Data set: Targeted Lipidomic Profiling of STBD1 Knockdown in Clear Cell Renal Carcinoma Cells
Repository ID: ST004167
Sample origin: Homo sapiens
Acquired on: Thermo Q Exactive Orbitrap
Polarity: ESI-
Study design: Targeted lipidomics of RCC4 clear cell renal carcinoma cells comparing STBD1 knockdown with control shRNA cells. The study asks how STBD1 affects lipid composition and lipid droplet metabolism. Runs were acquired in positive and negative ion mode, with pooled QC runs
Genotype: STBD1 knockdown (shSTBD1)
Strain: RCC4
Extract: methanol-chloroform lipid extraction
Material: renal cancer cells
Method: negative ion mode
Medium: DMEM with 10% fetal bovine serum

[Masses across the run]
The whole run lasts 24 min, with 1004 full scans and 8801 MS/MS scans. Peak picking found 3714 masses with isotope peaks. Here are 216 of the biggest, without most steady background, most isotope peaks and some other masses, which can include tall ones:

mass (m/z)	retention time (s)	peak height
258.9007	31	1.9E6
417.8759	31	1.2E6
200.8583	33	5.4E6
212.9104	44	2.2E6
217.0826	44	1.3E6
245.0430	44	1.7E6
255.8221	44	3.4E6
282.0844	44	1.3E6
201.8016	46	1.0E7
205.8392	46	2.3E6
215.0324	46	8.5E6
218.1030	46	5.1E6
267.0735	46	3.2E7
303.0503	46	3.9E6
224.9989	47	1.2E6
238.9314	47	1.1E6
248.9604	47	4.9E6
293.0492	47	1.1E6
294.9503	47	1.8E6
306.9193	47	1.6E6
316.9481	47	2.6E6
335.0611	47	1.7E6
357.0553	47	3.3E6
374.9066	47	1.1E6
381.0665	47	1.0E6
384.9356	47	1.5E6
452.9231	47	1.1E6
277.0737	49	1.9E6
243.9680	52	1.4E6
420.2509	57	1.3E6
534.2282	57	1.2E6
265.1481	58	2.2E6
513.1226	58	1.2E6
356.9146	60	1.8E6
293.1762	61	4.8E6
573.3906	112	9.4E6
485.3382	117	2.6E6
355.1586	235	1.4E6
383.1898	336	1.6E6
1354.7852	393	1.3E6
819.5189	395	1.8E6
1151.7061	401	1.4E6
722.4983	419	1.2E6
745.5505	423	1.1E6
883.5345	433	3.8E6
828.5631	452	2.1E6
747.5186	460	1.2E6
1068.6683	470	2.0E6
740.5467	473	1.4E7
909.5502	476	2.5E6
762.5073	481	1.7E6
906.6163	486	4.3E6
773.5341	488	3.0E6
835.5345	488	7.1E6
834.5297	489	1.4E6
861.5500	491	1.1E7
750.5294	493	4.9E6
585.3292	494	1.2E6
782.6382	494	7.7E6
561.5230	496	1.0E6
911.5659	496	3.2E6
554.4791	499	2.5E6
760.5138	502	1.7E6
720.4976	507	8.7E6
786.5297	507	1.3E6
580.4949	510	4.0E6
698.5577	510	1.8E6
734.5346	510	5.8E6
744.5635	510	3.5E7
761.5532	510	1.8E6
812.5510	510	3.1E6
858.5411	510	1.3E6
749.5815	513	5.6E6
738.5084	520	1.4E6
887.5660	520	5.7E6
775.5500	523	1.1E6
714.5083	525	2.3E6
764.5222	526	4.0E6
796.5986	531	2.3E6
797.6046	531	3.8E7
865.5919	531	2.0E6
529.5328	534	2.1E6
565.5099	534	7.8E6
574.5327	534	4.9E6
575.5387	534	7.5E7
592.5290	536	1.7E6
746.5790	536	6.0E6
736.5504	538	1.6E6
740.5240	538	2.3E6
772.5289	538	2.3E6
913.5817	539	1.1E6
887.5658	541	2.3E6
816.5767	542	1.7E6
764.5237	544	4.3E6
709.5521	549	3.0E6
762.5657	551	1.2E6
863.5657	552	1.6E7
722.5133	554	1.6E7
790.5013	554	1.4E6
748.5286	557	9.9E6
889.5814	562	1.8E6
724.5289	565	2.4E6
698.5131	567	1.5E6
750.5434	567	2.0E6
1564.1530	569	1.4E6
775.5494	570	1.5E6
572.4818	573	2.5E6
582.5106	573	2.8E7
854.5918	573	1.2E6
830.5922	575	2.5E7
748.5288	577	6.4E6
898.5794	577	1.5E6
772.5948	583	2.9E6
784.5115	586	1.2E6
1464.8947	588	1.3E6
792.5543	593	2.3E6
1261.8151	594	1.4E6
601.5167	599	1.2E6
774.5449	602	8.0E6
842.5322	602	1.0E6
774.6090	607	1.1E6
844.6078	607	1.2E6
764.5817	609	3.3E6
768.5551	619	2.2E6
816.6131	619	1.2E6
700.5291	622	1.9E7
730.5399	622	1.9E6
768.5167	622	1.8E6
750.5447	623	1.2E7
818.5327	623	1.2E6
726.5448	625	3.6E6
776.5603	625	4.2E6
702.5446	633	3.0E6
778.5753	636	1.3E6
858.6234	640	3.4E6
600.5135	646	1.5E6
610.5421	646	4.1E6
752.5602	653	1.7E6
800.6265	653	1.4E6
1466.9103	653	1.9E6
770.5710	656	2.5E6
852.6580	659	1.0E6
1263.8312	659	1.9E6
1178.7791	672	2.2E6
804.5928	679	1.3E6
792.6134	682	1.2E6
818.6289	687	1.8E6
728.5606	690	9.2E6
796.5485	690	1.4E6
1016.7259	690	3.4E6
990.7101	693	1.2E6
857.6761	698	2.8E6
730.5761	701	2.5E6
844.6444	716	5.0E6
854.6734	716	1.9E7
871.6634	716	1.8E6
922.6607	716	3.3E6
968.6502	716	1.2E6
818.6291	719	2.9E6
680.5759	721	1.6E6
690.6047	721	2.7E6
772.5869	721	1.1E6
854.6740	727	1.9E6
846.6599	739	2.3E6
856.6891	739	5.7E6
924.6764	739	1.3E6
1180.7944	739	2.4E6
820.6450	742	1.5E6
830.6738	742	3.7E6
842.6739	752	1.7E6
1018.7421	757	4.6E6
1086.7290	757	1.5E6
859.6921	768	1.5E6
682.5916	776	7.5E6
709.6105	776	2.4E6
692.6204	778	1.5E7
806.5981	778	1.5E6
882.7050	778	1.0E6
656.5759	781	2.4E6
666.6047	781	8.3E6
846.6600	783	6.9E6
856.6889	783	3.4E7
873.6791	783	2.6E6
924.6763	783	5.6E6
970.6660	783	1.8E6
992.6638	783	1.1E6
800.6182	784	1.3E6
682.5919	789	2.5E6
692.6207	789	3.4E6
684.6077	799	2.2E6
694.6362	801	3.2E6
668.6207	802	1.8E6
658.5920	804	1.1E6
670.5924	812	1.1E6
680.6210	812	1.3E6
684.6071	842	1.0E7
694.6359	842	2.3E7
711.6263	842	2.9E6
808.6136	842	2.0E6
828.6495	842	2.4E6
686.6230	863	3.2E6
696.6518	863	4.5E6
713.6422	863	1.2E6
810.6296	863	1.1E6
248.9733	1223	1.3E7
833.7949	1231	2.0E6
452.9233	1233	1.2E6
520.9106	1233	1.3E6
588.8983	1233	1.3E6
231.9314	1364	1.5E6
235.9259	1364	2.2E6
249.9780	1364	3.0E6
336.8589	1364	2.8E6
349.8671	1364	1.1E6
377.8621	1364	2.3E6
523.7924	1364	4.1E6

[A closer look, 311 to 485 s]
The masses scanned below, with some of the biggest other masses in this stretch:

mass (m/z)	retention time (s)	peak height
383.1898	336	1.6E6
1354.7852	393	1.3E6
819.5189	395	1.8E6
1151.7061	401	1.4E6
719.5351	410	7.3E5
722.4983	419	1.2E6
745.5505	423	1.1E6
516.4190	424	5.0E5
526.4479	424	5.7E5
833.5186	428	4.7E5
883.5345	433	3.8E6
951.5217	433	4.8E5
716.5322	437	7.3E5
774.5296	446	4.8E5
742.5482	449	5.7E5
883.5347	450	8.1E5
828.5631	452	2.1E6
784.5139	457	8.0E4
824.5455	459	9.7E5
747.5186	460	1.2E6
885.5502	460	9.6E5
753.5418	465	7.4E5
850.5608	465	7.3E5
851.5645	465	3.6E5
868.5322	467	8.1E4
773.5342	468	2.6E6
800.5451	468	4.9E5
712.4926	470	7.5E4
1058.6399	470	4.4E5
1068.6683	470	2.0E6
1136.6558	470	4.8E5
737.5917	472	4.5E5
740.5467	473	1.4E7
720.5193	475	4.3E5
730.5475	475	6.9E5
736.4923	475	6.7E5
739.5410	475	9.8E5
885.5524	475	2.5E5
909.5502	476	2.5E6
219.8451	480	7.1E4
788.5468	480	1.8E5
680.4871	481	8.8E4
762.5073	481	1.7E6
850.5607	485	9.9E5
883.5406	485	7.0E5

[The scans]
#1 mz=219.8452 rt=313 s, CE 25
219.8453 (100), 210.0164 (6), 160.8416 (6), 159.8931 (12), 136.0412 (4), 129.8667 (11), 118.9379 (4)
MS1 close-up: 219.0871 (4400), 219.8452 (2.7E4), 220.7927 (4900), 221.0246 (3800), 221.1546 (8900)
Reads as inorganic or metal-containing ion.

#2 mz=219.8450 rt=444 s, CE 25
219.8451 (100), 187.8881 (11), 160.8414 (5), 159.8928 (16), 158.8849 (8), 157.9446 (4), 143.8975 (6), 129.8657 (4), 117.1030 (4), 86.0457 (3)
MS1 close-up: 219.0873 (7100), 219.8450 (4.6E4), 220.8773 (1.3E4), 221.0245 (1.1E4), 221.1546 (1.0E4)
Reads as inorganic or metal-containing ion.

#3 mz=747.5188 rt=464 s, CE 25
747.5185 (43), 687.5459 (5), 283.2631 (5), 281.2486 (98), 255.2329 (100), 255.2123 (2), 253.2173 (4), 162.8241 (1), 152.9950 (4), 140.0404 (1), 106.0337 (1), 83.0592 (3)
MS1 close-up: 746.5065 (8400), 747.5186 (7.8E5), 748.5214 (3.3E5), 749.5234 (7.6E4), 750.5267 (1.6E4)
phosphatidylglycerol (or its isomer BMP); PG 16:0_18:1; C40H77O10P; [M-H]-.

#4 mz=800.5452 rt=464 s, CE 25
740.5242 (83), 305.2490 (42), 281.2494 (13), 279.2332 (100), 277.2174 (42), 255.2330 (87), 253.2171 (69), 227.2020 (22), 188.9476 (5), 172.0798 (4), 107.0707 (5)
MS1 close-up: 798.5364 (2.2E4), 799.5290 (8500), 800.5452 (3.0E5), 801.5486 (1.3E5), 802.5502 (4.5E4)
PC 34:3, C42H78NO8P, [M+HCOO]-; phosphatidylcholine by its class-specific fragments. Only the total of carbons and double bonds is known.

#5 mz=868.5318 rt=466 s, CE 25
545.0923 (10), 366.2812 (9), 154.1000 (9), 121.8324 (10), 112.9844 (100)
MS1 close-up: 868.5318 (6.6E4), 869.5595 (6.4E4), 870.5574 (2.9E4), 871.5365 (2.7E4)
Comes out with scan 4, and together they fit one molecule, C42H78NO8P, as [M+HCOO]- there and [M+HCOO+HCOONa]- here. So this ion is probably C44H80NNaO12P-.

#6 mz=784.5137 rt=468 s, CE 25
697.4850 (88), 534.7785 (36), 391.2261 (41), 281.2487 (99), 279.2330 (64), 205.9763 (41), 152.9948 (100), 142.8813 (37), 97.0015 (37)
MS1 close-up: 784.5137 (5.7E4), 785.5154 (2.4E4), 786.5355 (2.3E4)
PS 18:1_18:2, C42H76NO10P, [M-H]-; phosphatidylserine by its class-specific fragments.

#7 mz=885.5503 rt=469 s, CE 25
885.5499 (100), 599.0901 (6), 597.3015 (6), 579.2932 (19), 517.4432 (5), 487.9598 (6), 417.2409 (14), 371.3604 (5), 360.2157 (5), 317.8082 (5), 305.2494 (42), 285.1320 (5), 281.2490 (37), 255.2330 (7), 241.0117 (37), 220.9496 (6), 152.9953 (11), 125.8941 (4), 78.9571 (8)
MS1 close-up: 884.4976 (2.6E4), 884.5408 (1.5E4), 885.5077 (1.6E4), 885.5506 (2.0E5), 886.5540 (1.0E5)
[M-H]- of PI 18:1_20:3, C47H83O13P (rule-based lipid annotation). Chain lengths come from the fragments; sn-positions and double-bond positions are open.

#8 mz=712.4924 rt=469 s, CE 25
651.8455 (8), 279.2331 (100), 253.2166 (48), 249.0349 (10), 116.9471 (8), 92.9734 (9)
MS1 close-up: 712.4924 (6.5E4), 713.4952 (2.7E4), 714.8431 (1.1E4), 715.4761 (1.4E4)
C39H71NO8P-; most likely C39H72NO8P as [M-H]-. No structure assigned. Likely class: Glycerophospholipids.

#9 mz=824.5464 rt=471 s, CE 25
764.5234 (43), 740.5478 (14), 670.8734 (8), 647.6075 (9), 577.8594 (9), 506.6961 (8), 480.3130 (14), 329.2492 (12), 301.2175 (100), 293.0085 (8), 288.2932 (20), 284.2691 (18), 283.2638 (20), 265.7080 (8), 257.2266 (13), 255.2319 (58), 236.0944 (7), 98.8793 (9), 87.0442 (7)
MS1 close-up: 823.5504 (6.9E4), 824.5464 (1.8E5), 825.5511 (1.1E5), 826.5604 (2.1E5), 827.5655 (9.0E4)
phosphatidylcholine; PC 16:0_20:5; C44H78NO8P; [M+HCOO]-.

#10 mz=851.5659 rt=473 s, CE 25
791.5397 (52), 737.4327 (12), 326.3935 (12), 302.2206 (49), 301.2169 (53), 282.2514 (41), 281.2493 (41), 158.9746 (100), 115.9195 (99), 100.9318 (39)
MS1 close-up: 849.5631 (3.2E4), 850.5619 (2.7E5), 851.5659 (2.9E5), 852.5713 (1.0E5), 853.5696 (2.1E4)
Ion formula probably C47H81NO10P-. The selected precursor is its M+1 isotope peak.

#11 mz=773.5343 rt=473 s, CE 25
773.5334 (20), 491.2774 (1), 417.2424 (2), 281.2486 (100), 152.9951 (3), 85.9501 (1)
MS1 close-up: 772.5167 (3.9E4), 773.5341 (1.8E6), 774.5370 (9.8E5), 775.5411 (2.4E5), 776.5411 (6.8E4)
The fragments point to phosphatidylglycerol (or its isomer BMP): PG 18:1_18:1, C42H79O10P, [M-H]-.

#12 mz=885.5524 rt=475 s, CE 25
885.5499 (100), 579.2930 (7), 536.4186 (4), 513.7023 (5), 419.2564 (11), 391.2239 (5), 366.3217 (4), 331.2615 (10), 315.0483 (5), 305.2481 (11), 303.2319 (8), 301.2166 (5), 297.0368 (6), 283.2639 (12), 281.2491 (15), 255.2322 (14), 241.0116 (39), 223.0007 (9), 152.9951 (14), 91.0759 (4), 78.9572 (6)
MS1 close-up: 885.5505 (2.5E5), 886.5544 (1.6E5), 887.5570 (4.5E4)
phosphatidylinositol; PI 38:4; C47H83O13P; [M-H]-.

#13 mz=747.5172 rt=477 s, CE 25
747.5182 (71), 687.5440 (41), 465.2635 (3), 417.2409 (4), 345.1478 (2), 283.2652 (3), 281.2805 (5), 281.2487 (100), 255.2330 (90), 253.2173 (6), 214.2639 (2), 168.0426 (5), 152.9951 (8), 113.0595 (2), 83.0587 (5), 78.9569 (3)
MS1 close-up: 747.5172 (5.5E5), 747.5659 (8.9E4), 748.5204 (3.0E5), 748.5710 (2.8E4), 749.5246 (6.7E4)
The fragments point to phosphatidylglycerol (or its isomer BMP): PG 16:0_18:1, C40H77O10P, [M-H]-.

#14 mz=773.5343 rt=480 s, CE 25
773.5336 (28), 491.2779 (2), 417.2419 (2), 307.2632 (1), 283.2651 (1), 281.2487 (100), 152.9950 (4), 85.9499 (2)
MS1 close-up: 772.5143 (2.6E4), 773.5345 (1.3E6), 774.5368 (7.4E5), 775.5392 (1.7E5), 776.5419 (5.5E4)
Fragments are those of a phosphatidylglycerol (or its isomer BMP). Mass fits PG 18:1_18:1, C42H79O10P, as [M-H]-.

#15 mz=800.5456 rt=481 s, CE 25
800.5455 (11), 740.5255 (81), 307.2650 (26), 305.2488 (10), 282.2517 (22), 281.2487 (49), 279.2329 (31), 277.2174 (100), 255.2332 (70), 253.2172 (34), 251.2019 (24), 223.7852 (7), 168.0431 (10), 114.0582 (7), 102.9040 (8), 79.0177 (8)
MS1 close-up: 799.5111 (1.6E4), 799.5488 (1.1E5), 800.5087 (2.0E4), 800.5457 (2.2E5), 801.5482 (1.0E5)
Level 3: PC 34:3 | C42H78NO8P | [M+HCOO]-.

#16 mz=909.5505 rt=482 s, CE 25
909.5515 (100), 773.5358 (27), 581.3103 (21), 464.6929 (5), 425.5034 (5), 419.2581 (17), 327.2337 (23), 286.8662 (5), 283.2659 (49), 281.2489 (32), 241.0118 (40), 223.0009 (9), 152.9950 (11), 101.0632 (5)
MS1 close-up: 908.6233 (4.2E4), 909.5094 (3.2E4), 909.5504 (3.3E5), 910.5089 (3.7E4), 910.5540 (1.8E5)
[M-H]- of PI 18:0_22:6, C49H83O13P (rule-based lipid annotation). Chain lengths come from the fragments; sn-positions and double-bond positions are open.

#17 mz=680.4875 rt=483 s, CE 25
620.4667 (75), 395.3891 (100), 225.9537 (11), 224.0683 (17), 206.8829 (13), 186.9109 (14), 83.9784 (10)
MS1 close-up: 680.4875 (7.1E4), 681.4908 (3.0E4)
Tentatively the lipid LPC 26:0 (C34H70NO7P, [M+HCOO]-).

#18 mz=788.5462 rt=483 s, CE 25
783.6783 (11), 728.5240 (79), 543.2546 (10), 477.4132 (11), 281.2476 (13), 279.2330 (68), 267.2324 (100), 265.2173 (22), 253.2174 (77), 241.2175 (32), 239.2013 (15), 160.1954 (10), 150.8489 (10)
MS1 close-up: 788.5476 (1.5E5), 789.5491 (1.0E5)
Fragments are those of a phosphatidylcholine. Mass fits PC 33:2, C41H78NO8P, as [M+HCOO]-.

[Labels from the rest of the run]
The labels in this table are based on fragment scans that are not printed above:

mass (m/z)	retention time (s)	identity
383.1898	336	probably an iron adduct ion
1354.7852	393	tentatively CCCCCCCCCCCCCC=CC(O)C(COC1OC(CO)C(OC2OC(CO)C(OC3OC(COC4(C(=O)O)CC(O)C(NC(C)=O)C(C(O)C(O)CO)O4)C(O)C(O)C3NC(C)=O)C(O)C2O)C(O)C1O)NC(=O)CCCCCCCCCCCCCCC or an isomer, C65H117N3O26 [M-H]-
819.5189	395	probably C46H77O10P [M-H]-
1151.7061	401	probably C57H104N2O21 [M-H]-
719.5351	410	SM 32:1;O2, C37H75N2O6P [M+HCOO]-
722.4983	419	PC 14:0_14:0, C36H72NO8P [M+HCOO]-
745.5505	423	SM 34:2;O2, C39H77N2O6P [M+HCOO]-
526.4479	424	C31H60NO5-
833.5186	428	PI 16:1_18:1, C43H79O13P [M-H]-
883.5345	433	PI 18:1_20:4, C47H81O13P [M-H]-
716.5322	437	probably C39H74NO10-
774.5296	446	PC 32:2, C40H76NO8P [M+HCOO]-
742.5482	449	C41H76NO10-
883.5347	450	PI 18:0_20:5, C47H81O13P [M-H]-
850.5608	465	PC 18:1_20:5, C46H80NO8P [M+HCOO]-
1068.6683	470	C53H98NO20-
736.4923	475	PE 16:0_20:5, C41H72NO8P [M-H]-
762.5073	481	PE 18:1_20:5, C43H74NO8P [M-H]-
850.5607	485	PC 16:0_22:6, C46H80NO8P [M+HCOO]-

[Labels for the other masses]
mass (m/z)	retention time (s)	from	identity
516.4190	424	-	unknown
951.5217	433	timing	probably [M-H+HCOONa]- of the molecule that gives 883.5345 (PI 18:1_20:4)
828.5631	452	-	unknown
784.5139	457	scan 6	PS 18:1_18:2, C42H76NO10P [M-H]-
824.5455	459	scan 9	PC 16:0_20:5, C44H78NO8P [M+HCOO]-
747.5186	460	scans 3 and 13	PG 16:0_18:1 or its isomer BMP, C40H77O10P [M-H]-
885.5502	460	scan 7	PI 18:1_20:3, C47H83O13P [M-H]-
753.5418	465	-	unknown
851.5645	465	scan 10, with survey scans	probably an isotope peak of 850.5608
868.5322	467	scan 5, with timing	probably [M+HCOO+HCOONa]- of the molecule that gives 800.5451 (PC 34:3)
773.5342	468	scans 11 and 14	PG 18:1_18:1 or its isomer BMP, C42H79O10P [M-H]-
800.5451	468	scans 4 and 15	PC 34:3, C42H78NO8P [M+HCOO]-
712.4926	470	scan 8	probably C39H72NO8P [M-H]-
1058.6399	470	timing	probably [M+Cl]- of the molecule that gives 1068.6683 (C52H97NO18)
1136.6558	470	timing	probably [M+HCOO+HCOONa]- of the molecule that gives 1068.6683 (C52H97NO18)
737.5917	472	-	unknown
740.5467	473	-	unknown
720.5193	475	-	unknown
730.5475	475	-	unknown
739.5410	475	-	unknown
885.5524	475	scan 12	PI 38:4, C47H83O13P [M-H]-
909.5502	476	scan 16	PI 18:0_22:6, C49H83O13P [M-H]-
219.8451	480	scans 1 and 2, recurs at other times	probably an inorganic or metal-containing ion (perhaps background, or a peak's tail)
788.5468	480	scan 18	PC 33:2, C41H78NO8P [M+HCOO]-
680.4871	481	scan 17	tentatively LPC 26:0, C34H70NO7P [M+HCOO]-
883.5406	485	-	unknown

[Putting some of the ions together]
- At 433 s, 2 masses probably come from one molecule, PI 18:1_20:4 (C47H81O13P): 883.5345 [M-H]- and 951.5217 [M-H+HCOONa]-.
- At 468 s, 2 masses probably come from one molecule, PC 34:3 (C42H78NO8P): 800.5451 [M+HCOO]- and 868.5322 [M+HCOO+HCOONa]-.
- At 470 s, 3 masses probably come from one molecule, C52H97NO18: 1068.6683 [M+HCOO]-, 1058.6399 [M+Cl]- and 1136.6558 [M+HCOO+HCOONa]-.